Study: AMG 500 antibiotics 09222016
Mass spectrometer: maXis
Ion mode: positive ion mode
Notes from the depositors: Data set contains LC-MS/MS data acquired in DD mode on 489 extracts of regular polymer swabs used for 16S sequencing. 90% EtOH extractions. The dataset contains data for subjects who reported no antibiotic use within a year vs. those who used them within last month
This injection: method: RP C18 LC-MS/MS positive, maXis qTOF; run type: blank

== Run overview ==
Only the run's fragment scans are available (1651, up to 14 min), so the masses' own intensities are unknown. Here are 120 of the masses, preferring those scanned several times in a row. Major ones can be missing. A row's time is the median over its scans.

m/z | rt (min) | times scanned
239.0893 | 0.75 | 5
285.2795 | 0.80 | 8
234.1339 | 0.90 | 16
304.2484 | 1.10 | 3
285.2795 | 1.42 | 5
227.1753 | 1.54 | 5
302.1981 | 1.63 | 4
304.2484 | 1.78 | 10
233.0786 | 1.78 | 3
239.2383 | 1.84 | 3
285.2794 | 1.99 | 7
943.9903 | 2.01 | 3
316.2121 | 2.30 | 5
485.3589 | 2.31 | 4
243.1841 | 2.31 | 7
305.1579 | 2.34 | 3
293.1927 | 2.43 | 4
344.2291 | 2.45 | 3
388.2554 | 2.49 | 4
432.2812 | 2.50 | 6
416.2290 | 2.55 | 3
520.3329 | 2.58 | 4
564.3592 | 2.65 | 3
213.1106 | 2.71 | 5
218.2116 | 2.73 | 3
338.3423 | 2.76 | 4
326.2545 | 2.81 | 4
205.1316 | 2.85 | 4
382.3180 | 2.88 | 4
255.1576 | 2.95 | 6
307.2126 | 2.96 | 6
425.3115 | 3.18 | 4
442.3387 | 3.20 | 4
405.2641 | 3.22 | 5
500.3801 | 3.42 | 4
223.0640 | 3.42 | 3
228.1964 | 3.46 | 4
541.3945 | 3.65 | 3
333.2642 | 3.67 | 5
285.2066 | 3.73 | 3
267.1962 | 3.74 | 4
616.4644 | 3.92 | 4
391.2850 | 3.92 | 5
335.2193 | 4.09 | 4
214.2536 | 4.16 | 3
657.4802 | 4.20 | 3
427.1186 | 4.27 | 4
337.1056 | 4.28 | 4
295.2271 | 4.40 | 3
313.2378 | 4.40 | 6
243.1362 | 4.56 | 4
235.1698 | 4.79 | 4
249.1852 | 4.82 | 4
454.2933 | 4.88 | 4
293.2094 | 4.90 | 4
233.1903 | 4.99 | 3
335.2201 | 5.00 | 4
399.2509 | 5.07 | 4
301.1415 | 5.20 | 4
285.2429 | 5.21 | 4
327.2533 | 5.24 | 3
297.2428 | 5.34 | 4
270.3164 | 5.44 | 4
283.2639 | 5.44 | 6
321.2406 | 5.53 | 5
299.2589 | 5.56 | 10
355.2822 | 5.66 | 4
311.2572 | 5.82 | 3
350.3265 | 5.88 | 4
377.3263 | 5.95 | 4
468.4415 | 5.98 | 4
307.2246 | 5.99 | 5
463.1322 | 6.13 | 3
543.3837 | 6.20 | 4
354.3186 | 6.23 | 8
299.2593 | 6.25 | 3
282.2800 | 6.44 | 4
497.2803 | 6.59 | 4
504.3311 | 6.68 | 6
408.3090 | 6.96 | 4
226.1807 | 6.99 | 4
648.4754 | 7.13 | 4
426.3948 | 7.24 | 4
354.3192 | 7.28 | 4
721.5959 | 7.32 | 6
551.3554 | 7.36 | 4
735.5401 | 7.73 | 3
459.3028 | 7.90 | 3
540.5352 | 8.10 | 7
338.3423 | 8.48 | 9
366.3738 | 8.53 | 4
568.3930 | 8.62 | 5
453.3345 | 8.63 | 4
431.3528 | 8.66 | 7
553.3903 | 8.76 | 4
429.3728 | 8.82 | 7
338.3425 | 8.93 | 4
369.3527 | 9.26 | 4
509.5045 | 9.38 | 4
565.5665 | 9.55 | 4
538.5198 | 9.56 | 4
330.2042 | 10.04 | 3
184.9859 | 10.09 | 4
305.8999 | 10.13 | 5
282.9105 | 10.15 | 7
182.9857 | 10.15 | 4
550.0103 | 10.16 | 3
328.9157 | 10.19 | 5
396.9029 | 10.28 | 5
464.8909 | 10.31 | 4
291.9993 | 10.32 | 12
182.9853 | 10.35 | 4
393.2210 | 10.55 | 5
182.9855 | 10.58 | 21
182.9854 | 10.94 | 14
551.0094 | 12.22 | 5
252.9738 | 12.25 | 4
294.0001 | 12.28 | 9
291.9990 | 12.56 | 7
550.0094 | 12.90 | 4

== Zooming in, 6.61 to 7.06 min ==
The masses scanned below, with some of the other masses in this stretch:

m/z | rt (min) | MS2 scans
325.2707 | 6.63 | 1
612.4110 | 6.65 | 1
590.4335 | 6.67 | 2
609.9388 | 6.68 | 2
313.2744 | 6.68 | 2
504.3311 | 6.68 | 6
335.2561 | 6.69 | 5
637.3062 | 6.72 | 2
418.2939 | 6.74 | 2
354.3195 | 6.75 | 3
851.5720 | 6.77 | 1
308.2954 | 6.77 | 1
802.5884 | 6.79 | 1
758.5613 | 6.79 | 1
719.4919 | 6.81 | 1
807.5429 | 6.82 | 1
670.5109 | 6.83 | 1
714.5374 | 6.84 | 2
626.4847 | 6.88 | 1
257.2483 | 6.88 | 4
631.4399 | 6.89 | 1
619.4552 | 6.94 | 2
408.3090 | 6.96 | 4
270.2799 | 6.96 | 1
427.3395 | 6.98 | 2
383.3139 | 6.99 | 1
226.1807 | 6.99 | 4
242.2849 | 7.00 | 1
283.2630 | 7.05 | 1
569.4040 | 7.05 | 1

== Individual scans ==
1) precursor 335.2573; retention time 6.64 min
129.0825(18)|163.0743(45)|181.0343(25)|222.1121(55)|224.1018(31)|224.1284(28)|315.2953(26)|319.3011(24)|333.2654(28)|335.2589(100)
Tentative composition C21H35O3+. This scan alone may not settle the call. Much of the strong signal is not assigned to this ion.

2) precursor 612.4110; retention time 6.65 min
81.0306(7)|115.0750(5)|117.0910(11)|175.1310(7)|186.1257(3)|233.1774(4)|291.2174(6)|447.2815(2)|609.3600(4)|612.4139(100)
Unknown.

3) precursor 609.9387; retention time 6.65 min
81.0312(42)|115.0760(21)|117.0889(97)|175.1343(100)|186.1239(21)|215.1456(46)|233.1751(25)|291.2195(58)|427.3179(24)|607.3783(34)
Small ions: 115.0760 C6H11O2+.

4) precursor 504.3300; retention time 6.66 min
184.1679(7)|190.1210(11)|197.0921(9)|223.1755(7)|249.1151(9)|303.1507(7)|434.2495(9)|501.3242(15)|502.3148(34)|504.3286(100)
No confident match or formula.

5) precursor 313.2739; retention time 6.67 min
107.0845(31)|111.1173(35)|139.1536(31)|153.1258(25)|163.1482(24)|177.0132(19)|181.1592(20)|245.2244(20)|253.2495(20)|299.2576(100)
The ion is C19H37O3+. Much of the strong signal is not assigned to this ion.

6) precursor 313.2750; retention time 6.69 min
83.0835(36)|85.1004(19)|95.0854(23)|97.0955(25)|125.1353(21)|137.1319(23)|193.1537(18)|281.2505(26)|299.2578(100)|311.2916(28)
Tentative composition C19H37O3+. Much of the strong signal is not assigned to this ion.

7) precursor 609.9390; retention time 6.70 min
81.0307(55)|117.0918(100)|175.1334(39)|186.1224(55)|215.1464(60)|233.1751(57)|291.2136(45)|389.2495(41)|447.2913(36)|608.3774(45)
Small ions: 117.0918 C6H13O2+.

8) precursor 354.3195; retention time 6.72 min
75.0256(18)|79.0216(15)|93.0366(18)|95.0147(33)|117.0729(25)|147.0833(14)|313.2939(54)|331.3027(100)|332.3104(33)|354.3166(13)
No confident match or formula.

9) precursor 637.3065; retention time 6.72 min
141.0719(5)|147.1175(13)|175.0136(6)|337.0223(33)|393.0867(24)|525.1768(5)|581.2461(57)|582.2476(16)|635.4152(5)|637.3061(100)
Tentative composition C33H51O8P2+. (p = 0.58).
Peak assignments: m/z 147.1175 C11H15+; m/z 393.0867 C15H23O8P2+; m/z 525.1768 C25H35O8P2+; m/z 581.2461 C29H43O8P2+ (C4H8 lost); m/z 637.3061 C33H51O8P2+ precursor
Candidates for C33H50O8P2 [M+H]+, with the chance of each: CC(C)(C)c1ccc(OP2(=O)OCC3(CO2)COP(=O)(Oc2ccc(C(C)(C)C)cc2C(C)(C)C)OC3)c(C(C)(C)C)c1, p=0.47; other, p=0.53

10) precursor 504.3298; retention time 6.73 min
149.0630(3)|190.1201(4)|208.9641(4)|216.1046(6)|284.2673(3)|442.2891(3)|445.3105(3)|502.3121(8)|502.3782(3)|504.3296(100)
No annotation.

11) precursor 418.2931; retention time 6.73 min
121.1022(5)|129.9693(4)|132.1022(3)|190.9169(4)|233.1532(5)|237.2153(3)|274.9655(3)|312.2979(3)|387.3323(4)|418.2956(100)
Small ions: 132.1022 C6H14NO2+, 121.1022 C9H13+.

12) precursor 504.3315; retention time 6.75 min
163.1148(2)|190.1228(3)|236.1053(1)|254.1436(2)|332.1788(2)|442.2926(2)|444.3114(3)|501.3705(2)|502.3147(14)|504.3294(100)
Tentative composition C29H46NO6+.

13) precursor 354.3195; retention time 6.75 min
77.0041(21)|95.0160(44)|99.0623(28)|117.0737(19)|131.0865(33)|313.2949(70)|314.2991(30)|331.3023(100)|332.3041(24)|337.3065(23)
Small ions: 131.0865 C10H11+.

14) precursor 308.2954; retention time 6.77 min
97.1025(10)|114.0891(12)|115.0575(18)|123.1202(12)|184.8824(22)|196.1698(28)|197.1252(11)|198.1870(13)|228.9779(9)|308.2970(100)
Tentative composition C20H38NO+.

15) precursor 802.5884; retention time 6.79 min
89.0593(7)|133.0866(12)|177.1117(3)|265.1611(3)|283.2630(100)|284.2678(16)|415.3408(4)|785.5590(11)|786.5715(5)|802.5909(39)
[M+NH4]+ of C40H80O14; a weak lead is CCCCCCCCCCCCCCCC(=O)OCCOCCOCCOCCOCCOCCOCCOCCOCCOCCOCCOCCO or something close to it. (p = 0.52). Likely class: Fatty Acyls.
Peak assignments: m/z 89.0593 C4H9O2+; m/z 133.0866 C6H13O3+; m/z 283.2630 C18H35O2+; m/z 415.3408 C24H47O5+; m/z 785.5590 C40H81O14+ (NH3 lost); m/z 802.5909 C40H84NO14+ precursor
Candidates for C40H80O14 [M+NH4]+, with the chance of each: CCCCCCCCCCCCCCCC(=O)OCCOCCOCCOCCOCCOCCOCCOCCOCCOCCOCCOCCO, p=0.40; other, p=0.60

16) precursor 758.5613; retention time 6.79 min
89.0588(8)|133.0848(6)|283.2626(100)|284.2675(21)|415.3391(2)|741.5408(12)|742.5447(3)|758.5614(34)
[M+NH4]+ of C38H76O13; a weak lead is CCCCCCCCCCCCCCCC(=O)OCCOCCOCCOCCOCCOCCOCCOCCOCCOCCOCCO or something close to it. (p = 0.52). Likely class: Fatty Acyls.
Peak assignments: m/z 89.0588 C4H9O2+; m/z 283.2626 C18H35O2+; m/z 758.5614 C38H80NO13+ precursor
Candidates for C38H76O13 [M+NH4]+, with the chance of each: CCCCCCCCCCCCCCCC(=O)OCCOCCOCCOCCOCCOCCOCCOCCOCCOCCOCCO, p=0.41; other, p=0.59

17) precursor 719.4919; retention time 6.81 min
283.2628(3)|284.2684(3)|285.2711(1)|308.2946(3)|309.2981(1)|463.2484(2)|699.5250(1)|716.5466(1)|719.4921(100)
The ion is C36H72NaO12+. Another ion of the same compound would help confirm this.

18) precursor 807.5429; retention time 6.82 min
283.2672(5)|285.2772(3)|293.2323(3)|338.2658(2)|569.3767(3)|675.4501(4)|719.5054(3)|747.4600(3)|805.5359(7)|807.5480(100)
Comes out with scan 15, and the two masses fit one molecule, C40H80O14, as [M+NH4]+ there and [M+Na]+ here. The ion is then C40H80NaO14+.

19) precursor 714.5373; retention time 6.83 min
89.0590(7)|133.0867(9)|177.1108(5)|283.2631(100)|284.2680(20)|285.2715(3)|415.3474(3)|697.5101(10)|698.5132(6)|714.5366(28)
[M+NH4]+ of C36H72O12; a weak lead is CCCCCCCCCCCCCCCC(=O)OCCOCCOCCOCCOCCOCCOCCOCCOCCOCCO or something close to it. (p = 0.52). Likely class: Fatty Acyls.
Peak assignments: m/z 89.0590 C4H9O2+; m/z 133.0867 C6H13O3+; m/z 283.2631 C18H35O2+; m/z 697.5101 C36H73O12+ (NH3 lost); m/z 714.5366 C36H76NO12+ precursor
Candidates for C36H72O12 [M+NH4]+, with the chance of each: CCCCCCCCCCCCCCCC(=O)OCCOCCOCCOCCOCCOCCOCCOCCOCCOCCO, p=0.42; other, p=0.58

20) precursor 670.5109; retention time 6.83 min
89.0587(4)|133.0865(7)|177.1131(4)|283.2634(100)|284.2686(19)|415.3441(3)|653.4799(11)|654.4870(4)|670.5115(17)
[M+NH4]+ of C34H68O11; probably CCCCCCCCCCCCCCCC(=O)OCCOCCOCCOCCOCCOCCOCCOCCOCCO or a near isomer. (p = 0.71). Likely class: Fatty Acyls.
Peak assignments: m/z 89.0587 C4H9O2+; m/z 133.0865 C6H13O3+; m/z 283.2634 C18H35O2+; m/z 653.4799 C34H69O11+ (NH3 lost); m/z 670.5115 C34H72NO11+ precursor

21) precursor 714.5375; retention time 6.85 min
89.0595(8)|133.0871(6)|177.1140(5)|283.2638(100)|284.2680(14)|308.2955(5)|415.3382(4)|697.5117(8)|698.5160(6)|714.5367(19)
[M+NH4]+ of C36H72O12; a weak lead is CCCCCCCCCCCCCCCC(=O)OCCOCCOCCOCCOCCOCCOCCOCCOCCOCCO or something close to it. (p = 0.52). Likely class: Fatty Acyls.
Peak assignments: m/z 89.0595 C4H9O2+; m/z 283.2638 C18H35O2+; m/z 308.2955 C20H38NO+; m/z 697.5117 C36H73O12+ (NH3 lost); m/z 714.5367 C36H76NO12+ precursor
Candidates for C36H72O12 [M+NH4]+, with the chance of each: CCCCCCCCCCCCCCCC(=O)OCCOCCOCCOCCOCCOCCOCCOCCOCCOCCO, p=0.41; other, p=0.59

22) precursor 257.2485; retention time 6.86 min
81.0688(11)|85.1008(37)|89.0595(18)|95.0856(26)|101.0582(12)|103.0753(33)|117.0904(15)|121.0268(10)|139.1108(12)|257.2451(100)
Formula candidates: C16H33O2+, score 0.60. If right, neutral C16H32O2, [M+H]+. Assuming C16H33O2+: fragment formulas: 139.1108 C9H15O+, 117.0904 C6H13O2+, 103.0753 C5H11O2+, 95.0856 C7H11+, 85.1008 C6H13+, 81.0688 C6H9+.

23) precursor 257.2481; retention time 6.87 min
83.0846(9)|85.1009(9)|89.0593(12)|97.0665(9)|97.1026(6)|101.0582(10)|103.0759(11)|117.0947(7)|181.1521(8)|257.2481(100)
[M+H]+ of C16H32O2; probably Palmitic acid, CCCCCCCCCCCCCCCC(=O)O or a near isomer.

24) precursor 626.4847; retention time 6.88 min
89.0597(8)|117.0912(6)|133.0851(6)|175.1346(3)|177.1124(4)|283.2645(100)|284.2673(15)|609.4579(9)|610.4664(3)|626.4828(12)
[M+NH4]+ of C32H64O10; probably CCCCCCCCCCCCCCCC(=O)OCCOCCOCCOCCOCCOCCOCCOCCO or a near isomer. (p = 0.78). Likely class: Fatty Acyls.
Peak assignments: m/z 89.0597 C4H9O2+; m/z 117.0912 C6H13O2+; m/z 133.0851 C6H13O3+; m/z 283.2645 C18H35O2+; m/z 609.4579 C32H65O10+ (NH3 lost); m/z 626.4828 C32H68NO10+ precursor

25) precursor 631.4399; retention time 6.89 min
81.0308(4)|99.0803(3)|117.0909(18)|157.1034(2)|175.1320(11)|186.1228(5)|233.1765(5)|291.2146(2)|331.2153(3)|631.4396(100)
Comes out with scan 24, and the two masses fit one molecule, C32H64O10, as [M+NH4]+ there and [M+Na]+ here. [M+Na]+ of C32H64O10; probably CCCCCCCCCCCCCCCC(=O)OCCOCCOCCOCCOCCOCCOCCOCCO or a near isomer. (p = 0.74). Likely class: Fatty Acyls. Another ion of the same compound would help confirm this.
Peak assignments: m/z 81.0308 C3H6NaO+; m/z 99.0803 C6H11O+; m/z 117.0909 C6H13O2+; m/z 175.1320 C9H19O3+; m/z 291.2146 C15H31O5+

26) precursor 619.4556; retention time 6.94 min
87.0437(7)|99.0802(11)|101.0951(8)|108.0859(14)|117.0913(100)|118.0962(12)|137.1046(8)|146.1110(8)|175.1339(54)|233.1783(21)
Small ions: 117.0913 C6H13O2+, 87.0437 C4H7O2+.

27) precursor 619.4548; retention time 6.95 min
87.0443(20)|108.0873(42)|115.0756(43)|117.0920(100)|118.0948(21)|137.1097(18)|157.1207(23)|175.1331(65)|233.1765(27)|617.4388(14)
Small ions: 117.0920 C6H13O2+, 115.0756 C6H11O2+, 87.0443 C4H7O2+.

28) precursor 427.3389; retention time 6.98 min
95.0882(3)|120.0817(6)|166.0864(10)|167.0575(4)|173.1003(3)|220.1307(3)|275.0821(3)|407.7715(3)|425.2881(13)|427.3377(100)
Small ions: 120.0817 C8H10N+. Often a marker: 120.0817 (phenylalanine immonium); isomers are possible.

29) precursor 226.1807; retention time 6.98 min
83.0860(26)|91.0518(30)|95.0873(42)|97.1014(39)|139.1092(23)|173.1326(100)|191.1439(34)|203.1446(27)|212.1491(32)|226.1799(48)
The ion is C13H24NO2+.

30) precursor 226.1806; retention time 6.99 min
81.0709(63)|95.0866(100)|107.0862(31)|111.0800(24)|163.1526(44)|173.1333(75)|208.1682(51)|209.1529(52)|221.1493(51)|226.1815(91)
The ion is C13H24NO2+. (p = 0.99).
Peak assignments: m/z 81.0709 C6H9+; m/z 107.0862 C8H11+; m/z 111.0800 C7H11O+; m/z 173.1333 C13H17+ (2 H2O + NH3 lost); m/z 208.1682 C13H22NO+ (H2O lost); m/z 209.1529 C13H21O2+ (NH3 lost); m/z 226.1815 C13H24NO2+ precursor

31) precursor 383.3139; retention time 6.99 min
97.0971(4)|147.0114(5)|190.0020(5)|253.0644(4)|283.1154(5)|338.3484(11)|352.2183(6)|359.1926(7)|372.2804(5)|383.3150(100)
The ion is C21H44NaO4+. Another ion of the same compound would help confirm this.

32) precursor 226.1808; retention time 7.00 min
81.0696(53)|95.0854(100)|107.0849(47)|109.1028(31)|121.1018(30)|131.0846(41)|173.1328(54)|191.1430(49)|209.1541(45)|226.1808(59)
The ion is C13H24NO2+. (p = 1.00).
Peak assignments: m/z 81.0696 C6H9+; m/z 95.0854 C7H11+; m/z 107.0849 C8H11+; m/z 121.1018 C9H13+; m/z 131.0846 C10H11+; m/z 173.1328 C13H17+ (2 H2O + NH3 lost); m/z 191.1430 C13H19O+ (H2O + NH3 lost); m/z 209.1541 C13H21O2+ (NH3 lost); m/z 226.1808 C13H24NO2+ precursor

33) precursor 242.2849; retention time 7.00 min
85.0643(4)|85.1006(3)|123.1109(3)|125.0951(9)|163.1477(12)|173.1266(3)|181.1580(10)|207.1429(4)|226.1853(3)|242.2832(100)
The ion is C16H36N+. This scan alone may not settle the call.

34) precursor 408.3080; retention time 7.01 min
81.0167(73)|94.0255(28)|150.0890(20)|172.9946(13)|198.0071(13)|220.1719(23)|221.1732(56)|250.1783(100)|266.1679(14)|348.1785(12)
Not annotated.

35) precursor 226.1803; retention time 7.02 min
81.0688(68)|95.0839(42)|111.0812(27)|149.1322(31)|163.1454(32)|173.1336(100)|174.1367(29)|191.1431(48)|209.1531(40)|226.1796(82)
The ion is C13H24NO2+. This scan alone may not settle the call.

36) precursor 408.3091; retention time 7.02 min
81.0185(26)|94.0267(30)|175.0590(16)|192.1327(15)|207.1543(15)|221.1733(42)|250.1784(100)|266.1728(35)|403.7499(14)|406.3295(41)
Unassigned.

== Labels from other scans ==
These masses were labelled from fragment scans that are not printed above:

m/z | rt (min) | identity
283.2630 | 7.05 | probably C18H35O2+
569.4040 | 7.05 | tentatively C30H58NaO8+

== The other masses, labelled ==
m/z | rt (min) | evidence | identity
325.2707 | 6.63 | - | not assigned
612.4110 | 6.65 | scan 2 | not assigned
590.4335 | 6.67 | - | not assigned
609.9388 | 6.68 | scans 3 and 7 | not assigned
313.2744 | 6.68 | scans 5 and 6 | probably C19H37O3+ (the spectrum may be mixed)
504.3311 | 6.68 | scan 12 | tentatively C29H46NO6+
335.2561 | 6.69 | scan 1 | tentatively C21H35O3+ (the spectrum may be mixed)
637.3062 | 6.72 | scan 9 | tentatively C33H51O8P2+
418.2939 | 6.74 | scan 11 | not assigned
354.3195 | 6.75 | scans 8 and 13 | not assigned
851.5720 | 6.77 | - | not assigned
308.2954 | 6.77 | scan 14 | tentatively C20H38NO+
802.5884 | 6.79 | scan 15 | tentatively CCCCCCCCCCCCCCCC(=O)OCCOCCOCCOCCOCCOCCOCCOCCOCCOCCOCCOCCO or an isomer, C40H80O14 [M+NH4]+, usually a lab contaminant
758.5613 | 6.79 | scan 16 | tentatively CCCCCCCCCCCCCCCC(=O)OCCOCCOCCOCCOCCOCCOCCOCCOCCOCCOCCO or an isomer, C38H76O13 [M+NH4]+, usually a lab contaminant
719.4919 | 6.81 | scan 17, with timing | probably [M+Na]+ of the molecule that gives 714.5374 (C36H72O12), usually a lab contaminant
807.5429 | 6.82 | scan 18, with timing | probably [M+Na]+ of the molecule that gives 802.5884 (C40H80O14), usually a lab contaminant
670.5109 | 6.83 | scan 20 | likely CCCCCCCCCCCCCCCC(=O)OCCOCCOCCOCCOCCOCCOCCOCCOCCO or an isomer, C34H68O11 [M+NH4]+, usually a lab contaminant
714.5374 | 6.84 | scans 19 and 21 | tentatively CCCCCCCCCCCCCCCC(=O)OCCOCCOCCOCCOCCOCCOCCOCCOCCOCCO or an isomer, C36H72O12 [M+NH4]+, usually a lab contaminant
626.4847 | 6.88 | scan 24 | likely CCCCCCCCCCCCCCCC(=O)OCCOCCOCCOCCOCCOCCOCCOCCO or an isomer, C32H64O10 [M+NH4]+, usually a lab contaminant
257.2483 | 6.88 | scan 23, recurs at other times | likely Palmitic acid or an isomer, C16H32O2 [M+H]+ (perhaps background, or a peak's tail)
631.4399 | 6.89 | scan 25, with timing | probably [M+Na]+ of the molecule that gives 626.4847 (C32H64O10), usually a lab contaminant
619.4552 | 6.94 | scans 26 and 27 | not assigned
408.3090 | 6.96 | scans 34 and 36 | not assigned
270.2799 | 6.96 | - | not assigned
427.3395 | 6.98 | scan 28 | not assigned
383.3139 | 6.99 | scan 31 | probably C21H44NaO4+
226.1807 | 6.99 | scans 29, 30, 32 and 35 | probably C13H24NO2+
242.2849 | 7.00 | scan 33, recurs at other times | probably C16H36N+ (perhaps background, or a peak's tail)

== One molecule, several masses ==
- At 6.79 min, 2 masses probably come from one molecule, tentatively CCCCCCCCCCCCCCCC(=O)OCCOCCOCCOCCOCCOCCOCCOCCOCCOCCOCCOCCO or an isomer (C40H80O14), usually a lab contaminant: 802.5884 [M+NH4]+ and 807.5429 [M+Na]+.
- At 6.84 min, 2 masses probably come from one molecule, tentatively CCCCCCCCCCCCCCCC(=O)OCCOCCOCCOCCOCCOCCOCCOCCOCCOCCO or an isomer (C36H72O12), usually a lab contaminant: 714.5374 [M+NH4]+ and 719.4919 [M+Na]+.
- At 6.88 min, 2 masses probably come from one molecule, likely CCCCCCCCCCCCCCCC(=O)OCCOCCOCCOCCOCCOCCOCCOCCO or an isomer (C32H64O10), usually a lab contaminant: 626.4847 [M+NH4]+ and 631.4399 [M+Na]+.